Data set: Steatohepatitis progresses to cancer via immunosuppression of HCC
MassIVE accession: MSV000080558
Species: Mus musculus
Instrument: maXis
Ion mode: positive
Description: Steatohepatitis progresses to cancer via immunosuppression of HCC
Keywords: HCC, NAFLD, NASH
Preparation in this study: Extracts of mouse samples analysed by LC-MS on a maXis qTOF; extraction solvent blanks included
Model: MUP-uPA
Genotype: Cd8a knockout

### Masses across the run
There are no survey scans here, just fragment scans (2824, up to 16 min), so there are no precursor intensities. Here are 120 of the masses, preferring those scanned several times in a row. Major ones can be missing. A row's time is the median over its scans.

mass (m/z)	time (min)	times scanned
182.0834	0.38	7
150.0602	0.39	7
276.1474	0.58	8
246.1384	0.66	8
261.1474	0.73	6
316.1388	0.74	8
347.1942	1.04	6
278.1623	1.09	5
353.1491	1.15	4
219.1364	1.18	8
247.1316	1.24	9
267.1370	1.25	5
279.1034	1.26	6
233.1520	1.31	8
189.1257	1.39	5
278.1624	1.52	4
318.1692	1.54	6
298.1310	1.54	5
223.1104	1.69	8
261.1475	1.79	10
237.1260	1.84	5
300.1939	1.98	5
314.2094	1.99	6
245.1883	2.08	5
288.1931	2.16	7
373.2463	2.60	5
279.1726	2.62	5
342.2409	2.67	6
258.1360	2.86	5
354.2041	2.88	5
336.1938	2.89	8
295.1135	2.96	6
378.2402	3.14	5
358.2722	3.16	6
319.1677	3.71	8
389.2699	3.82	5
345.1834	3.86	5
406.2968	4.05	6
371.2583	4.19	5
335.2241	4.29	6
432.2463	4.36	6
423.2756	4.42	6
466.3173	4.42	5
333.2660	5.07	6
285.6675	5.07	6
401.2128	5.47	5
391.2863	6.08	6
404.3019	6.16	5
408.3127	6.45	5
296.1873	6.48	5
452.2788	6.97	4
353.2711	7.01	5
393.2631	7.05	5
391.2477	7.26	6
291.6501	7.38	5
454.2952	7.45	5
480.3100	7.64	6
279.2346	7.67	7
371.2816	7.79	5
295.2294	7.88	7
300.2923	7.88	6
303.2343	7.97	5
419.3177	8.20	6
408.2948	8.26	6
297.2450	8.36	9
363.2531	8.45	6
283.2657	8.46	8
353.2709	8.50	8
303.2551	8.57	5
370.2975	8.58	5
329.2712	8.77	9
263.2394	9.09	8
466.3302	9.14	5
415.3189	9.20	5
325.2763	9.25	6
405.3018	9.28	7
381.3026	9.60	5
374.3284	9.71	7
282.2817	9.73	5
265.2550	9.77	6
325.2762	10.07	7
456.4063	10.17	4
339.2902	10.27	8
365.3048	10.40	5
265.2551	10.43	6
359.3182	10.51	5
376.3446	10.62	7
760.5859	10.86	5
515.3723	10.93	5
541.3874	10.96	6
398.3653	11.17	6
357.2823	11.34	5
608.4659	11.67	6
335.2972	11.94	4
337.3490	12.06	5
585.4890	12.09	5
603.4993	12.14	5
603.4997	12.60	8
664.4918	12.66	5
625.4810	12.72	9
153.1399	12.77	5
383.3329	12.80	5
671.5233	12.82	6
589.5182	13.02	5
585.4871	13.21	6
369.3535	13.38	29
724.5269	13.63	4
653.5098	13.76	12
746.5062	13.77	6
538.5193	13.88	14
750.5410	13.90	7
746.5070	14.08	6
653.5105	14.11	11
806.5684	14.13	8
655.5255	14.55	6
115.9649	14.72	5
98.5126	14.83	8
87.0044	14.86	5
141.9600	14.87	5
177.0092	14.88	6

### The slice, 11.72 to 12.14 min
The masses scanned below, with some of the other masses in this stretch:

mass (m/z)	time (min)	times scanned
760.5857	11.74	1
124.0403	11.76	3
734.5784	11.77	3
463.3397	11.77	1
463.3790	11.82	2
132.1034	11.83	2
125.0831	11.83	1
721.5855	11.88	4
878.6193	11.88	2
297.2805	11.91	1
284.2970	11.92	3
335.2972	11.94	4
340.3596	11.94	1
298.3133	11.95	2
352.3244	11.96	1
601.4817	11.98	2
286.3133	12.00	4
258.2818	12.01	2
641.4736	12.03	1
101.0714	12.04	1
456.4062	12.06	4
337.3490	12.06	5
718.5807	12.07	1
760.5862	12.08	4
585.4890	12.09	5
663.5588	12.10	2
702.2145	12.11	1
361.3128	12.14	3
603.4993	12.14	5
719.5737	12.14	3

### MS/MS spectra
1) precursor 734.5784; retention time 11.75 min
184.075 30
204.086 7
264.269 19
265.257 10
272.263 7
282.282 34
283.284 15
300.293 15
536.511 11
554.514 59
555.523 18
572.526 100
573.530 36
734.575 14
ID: Tentative: HexCer 34:0;O4 (C40H79NO10, [M+H]+). Class: hexosylceramide.
Annotated peaks:
- 734.575 C40H80NO10+ (precursor)
- 572.526 C34H70NO5+ loss of C6H10O5
- 554.514 C34H68NO4+ loss of C6H12O6
- 536.511 C34H66NO3+ loss of C6H14O7
- 300.293 C18H38NO2+
- 282.282 C18H36NO+
- 272.263 C16H34NO2+
- 265.257 C18H33O+
- 264.269 C18H34N+

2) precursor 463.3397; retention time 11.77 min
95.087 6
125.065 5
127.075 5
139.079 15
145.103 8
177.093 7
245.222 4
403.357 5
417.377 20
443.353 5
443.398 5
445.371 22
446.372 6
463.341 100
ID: Fragments with one fitting formula: 95.087 C7H11+. Formula: undetermined. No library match.

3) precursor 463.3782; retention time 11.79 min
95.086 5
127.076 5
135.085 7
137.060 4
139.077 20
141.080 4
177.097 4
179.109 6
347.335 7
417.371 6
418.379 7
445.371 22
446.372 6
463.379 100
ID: Composition C29H51O4+; not identified further. This scan alone may not settle the call.

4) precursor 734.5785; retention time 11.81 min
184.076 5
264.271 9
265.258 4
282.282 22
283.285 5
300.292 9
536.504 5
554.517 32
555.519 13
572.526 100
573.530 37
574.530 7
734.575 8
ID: Likely formula C40H79NO10 ([M+H]+, ion C40H80NO10+). (p = 0.99). Likely class: Sphingolipids.
Annotated peaks:
- 734.575 C40H80NO10+ (precursor)
- 572.526 C34H70NO5+ loss of C6H10O5
- 554.517 C34H68NO4+ loss of C6H12O6
- 536.504 C34H66NO3+ loss of C6H14O7
- 300.292 C18H38NO2+
- 282.282 C18H36NO+
- 264.271 C18H34N+
- 184.076 C12H10NO+

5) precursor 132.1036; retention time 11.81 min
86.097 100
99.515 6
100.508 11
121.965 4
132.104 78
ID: Likely formula C6H13NO2 ([M+H]+, ion C6H14NO2+). (p = 0.99). Likely class: Carboxylic acids and derivatives.
Ranked candidates for C6H13NO2 [M+H]+:
- Leucine, CC(C)CC(N)C(=O)O, p=25%
- Isoleucine, CCC(C)C(N)C(=O)O, p=8%
- other, p=67%
Annotated peaks:
- 132.104 C6H14NO2+ (precursor)
- 86.097 C5H12N+ loss of CH2O2

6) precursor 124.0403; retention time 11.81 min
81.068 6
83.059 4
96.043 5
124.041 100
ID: Ion formula probably C6H6NO2+.

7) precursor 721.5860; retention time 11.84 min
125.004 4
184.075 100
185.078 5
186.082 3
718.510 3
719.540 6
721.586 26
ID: Likely formula C39H81N2O7P ([M+H]+, ion C39H82N2O7P+). (p = 0.83).
Annotated peaks:
- 721.586 C39H82N2O7P+ (precursor)
- 184.075 C5H15NO4P+

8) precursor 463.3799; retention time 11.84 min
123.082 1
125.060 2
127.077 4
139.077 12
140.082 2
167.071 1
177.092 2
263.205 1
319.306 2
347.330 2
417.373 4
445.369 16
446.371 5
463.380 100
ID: Likely formula C29H50O4 ([M+H]+, ion C29H51O4+). (p = 0.85).
Ranked candidates for C29H50O4 [M+H]+:
- Alpha-Tocospiro A, CC(=O)C1(O)C(C)=C(C)C(=O)C12CCC(C)(CCCC(C)CCCC(C)CCCC(C)C)O2, p=15%
- CC(=O)C12OC(C)(CCCC(C)CCCC(C)CCCC(C)C)CCC1(O)C(=O)C(C)=C2C, p=9%
- CC1=C(CCC(C)(O)CCCC(C)CCCC(C)CCCC(C)C)C(=O)C2(C)OC2(C)C1=O, p=5%
- CC1=C(C)C(=O)C2(C)OC(C)(CCCC(C)CCCC(C)CCCC(C)C)CCC2(O)C1=O, p=4%
- CC1=C(C)C(=O)C2(CCC(C)(O)CCCC(C)CCCC(C)CCCC(C)C)OC2(C)C1=O, p=4%
- other, p=63%
Annotated peaks:
- 463.380 C29H51O4+ (precursor)
- 445.369 C29H49O3+ loss of H2O
- 417.373 C28H49O2+ loss of CH2O2
- 347.330 C24H43O+ loss of C5H8O3
- 263.205 C17H27O2+
- 177.092 C11H13O2+
- 167.071 C9H11O3+
- 139.077 C8H11O2+
- 127.077 C7H11O2+
- 125.060 C7H9O2+
- 123.082 C8H11O+

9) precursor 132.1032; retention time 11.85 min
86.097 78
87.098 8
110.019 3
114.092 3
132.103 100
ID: Likely formula C6H13NO2 ([M+H]+, ion C6H14NO2+). (p = 0.97). Likely class: Carboxylic acids and derivatives.
Ranked candidates for C6H13NO2 [M+H]+:
- Isoleucine, CCC(C)C(N)C(=O)O, p=30%
- other, p=70%
Annotated peaks:
- 132.103 C6H14NO2+ (precursor)
- 86.097 C5H12N+ loss of CH2O2

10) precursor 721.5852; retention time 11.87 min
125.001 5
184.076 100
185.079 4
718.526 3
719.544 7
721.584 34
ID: Likely formula C39H81N2O7P ([M+H]+, ion C39H82N2O7P+). This scan alone may not settle the call. (p = 0.77).
Annotated peaks:
- 721.584 C39H82N2O7P+ (precursor)
- 125.001 C2H6O4P+

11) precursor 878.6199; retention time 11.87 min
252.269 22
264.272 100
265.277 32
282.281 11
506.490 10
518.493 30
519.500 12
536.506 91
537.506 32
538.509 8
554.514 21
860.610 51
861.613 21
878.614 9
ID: A weak lead: Hex2Cer 34:1;O3, C46H87NO14, [M+H]+. (p = 0.88).
Annotated peaks:
- 860.610 C46H86NO13+ loss of H2O
- 554.514 C34H68NO4+
- 536.506 C34H66NO3+
- 518.493 C34H64NO2+
- 282.281 C18H36NO+
- 264.272 C18H34N+
- 252.269 C17H34N+

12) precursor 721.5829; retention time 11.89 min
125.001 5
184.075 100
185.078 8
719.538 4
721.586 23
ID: Likely formula C39H81N2O7P ([M+H]+, ion C39H82N2O7P+). This scan alone may not settle the call. (p = 0.74).
Annotated peaks:
- 721.586 C39H82N2O7P+ (precursor)
- 184.075 C5H15NO4P+
- 125.001 C2H6O4P+

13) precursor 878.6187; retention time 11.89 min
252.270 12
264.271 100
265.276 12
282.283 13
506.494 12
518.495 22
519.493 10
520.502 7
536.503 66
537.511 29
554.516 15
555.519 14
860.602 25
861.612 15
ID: A weak lead: Hex2Cer 34:1;O3, C46H87NO14, [M+H]+. (p = 0.86).
Annotated peaks:
- 554.516 C34H68NO4+
- 536.503 C34H66NO3+
- 518.495 C34H64NO2+
- 506.494 C33H64NO2+
- 282.283 C18H36NO+
- 264.271 C18H34N+
- 252.270 C17H34N+

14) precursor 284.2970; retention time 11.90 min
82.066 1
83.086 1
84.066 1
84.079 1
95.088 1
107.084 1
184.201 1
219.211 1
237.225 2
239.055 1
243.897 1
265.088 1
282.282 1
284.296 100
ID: Ion formula probably C18H38NO+.

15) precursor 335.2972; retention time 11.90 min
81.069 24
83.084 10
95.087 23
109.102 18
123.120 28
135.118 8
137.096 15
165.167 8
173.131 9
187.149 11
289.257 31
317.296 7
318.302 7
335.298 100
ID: Composition C22H39O2+; not identified further.

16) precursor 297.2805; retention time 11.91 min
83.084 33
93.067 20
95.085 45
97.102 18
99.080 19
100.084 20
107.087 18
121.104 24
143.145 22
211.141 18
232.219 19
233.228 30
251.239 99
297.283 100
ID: Likely the lipid FA 17:1 ethyl ester (C19H36O2, [M+H]+). (p = 0.75).
Annotated peaks:
- 297.283 C19H37O2+ (precursor)
- 251.239 C17H31O+ loss of C2H6O
- 233.228 C17H29+
- 143.145 C9H19O+ loss of C10H18O
- 107.087 C8H11+
- 99.080 C6H11O+ loss of C13H26O
- 97.102 C7H13+
- 95.085 C7H11+

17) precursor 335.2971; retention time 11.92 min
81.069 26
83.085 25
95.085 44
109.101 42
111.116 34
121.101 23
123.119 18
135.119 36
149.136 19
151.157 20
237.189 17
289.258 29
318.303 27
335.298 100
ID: A weak lead: FA 20:3 ethyl ester, C22H38O2, [M+H]+.

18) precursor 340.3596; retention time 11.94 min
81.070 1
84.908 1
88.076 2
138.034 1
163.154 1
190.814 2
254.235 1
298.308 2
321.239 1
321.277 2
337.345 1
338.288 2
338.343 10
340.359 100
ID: Composition C22H46NO+; not identified further. This scan alone may not settle the call.

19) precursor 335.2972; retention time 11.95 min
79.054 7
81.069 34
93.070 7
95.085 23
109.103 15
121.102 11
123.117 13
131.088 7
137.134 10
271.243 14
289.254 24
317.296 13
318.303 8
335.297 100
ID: Composition C22H39O2+; not identified further. (p = 0.97). Likely class: Fatty Acyls.
Annotated peaks:
- 335.297 C22H39O2+ (precursor)
- 289.254 C20H33O+ loss of C2H6O
- 271.243 C20H31+
- 137.134 C10H17+ loss of C12H22O2
- 123.117 C9H15+
- 121.102 C9H13+
- 109.103 C8H13+
- 95.085 C7H11+
- 93.070 C7H9+
- 81.069 C6H9+
- 79.054 C6H7+

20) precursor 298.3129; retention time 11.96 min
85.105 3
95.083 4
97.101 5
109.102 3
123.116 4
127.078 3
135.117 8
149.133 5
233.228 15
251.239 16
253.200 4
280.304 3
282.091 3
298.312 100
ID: Ion formula probably C19H40NO+. This scan alone may not settle the call.

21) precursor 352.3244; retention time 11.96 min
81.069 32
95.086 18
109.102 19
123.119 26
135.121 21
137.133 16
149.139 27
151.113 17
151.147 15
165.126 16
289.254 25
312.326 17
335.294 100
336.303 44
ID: Elutes with scan 17, and together they fit one molecule, C22H38O2, as [M+H]+ there and [M+NH4]+ here. So this ion is probably C22H42NO2+.
Annotated peaks:
- 335.294 C22H39O2+ loss of NH3
- 289.254 C20H33O+
- 151.113 C10H15O+
- 137.133 C10H17+
- 123.119 C9H15+
- 109.102 C8H13+
- 95.086 C7H11+
- 81.069 C6H9+

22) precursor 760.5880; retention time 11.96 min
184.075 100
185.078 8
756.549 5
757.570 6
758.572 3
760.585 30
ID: [M+H]+ of PC 34:1, C42H82NO8P (rule-based lipid annotation).
Annotated peaks:
- 760.585 C42H83NO8P+ (precursor)
- 184.075 C5H15NO4P+

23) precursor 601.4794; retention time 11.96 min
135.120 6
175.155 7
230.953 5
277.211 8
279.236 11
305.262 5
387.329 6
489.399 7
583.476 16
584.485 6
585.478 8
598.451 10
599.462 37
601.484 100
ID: Ion formula probably C36H66NaO5+. Another ion of the same compound would help confirm this.

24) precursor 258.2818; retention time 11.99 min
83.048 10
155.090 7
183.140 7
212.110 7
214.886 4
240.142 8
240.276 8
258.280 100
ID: Ion formula probably C16H36NO+. This scan alone may not settle the call.

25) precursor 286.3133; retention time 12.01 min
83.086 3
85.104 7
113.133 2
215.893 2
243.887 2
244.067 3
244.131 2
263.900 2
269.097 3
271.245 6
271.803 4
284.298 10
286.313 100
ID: Ion formula probably C18H40NO+. This scan alone may not settle the call.

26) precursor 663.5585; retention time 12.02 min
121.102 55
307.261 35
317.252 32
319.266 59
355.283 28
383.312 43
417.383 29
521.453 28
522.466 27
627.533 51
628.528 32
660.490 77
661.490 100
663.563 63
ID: Fragments with one fitting formula: 121.102 C9H13+. Formula: undetermined. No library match.

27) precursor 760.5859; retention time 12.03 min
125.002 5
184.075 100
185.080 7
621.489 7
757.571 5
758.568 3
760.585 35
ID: [M+H]+ of PC 34:1, C42H82NO8P (rule-based lipid annotation). Only the total of carbons and double bonds is known.
Annotated peaks:
- 760.585 C42H83NO8P+ (precursor)
- 621.489 C34H70O7P+ loss of C8H13NO

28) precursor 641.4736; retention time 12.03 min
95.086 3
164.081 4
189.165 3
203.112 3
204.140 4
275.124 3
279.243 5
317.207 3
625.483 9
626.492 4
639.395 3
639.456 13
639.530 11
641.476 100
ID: Ion formula probably C38H66NaO6+. Another ion of the same compound would help confirm this.

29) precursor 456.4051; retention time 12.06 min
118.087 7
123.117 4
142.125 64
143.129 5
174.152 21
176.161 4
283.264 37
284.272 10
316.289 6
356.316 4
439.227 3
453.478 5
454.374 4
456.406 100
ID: Ion formula probably C27H54NO4+. (p = 0.62).
Annotated peaks:
- 456.406 C27H54NO4+ (precursor)
- 356.316 C21H42NO3+ loss of C6H12O
- 316.289 C18H38NO3+ loss of C9H16O
- 283.264 C18H35O2+ loss of C9H19NO2
- 174.152 C9H20NO2+
- 142.125 C8H16NO+
- 123.117 C9H15+
- 118.087 C5H12NO2+

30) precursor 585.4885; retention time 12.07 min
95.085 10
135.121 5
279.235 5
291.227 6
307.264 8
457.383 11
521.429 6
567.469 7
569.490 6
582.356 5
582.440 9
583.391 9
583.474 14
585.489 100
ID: Ion formula probably C38H65O4+. This scan alone may not settle the call.

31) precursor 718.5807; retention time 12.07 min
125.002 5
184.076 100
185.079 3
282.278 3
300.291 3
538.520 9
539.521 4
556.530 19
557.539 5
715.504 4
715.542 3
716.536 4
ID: Level 3: PC O-32:1 | C40H80NO7P | [M+H]+.
Annotated peaks:
- 557.539 C38H69O2+
- 125.002 C2H6O4P+

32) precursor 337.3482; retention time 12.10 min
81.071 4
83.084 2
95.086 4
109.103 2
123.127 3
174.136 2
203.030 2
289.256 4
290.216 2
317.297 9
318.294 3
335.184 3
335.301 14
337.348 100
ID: Ion formula probably C23H45O+. Another ion of the same compound would help confirm this.

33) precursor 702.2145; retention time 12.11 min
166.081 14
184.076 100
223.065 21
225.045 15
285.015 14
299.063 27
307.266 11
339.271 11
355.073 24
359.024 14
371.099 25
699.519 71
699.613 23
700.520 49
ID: Reads as siloxane background ion. This scan alone may not settle the call. (p = 0.93)

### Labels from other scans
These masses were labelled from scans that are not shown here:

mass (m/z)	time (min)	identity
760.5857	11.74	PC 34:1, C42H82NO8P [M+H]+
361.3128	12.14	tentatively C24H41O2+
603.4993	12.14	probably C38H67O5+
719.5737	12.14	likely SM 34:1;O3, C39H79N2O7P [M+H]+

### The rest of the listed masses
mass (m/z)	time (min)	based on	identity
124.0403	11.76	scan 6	tentatively C6H6NO2+
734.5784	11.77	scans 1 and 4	tentatively HexCer 34:0;O4 or an isomer, C40H79NO10 [M+H]+
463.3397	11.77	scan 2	no label
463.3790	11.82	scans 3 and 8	probably C29H50O4 [M+H]+
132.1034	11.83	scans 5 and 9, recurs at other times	probably C6H13NO2 [M+H]+ (perhaps background, or a peak's tail)
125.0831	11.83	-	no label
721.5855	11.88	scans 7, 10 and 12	probably C39H81N2O7P [M+H]+
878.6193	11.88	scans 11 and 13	tentatively Hex2Cer 34:1;O3, C46H87NO14 [M+H]+
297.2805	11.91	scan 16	likely FA 17:1 ethyl ester, C19H36O2 [M+H]+
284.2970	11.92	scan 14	tentatively C18H38NO+
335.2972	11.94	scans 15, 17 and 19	tentatively FA 20:3 ethyl ester, C22H38O2 [M+H]+
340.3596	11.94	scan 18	probably C22H46NO+
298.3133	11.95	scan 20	tentatively C19H40NO+
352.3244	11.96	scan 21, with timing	probably [M+NH4]+ of the molecule that gives 335.2972 (tentatively FA 20:3 ethyl ester)
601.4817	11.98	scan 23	tentatively C36H66NaO5+
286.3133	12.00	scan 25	tentatively C18H40NO+
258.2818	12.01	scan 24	tentatively C16H36NO+
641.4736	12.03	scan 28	tentatively C38H66NaO6+
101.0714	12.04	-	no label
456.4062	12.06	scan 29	tentatively C27H54NO4+
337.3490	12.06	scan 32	tentatively C23H45O+
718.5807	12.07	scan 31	PC O-32:1, C40H80NO7P [M+H]+
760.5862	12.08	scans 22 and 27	PC 34:1, C42H82NO8P [M+H]+
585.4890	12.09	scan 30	tentatively C38H65O4+
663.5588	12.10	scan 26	no label
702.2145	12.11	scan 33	probably a siloxane background ion

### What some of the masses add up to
- At 11.94 min, 2 masses probably come from one molecule, tentatively FA 20:3 ethyl ester (C22H38O2): 335.2972 [M+H]+ and 352.3244 [M+NH4]+.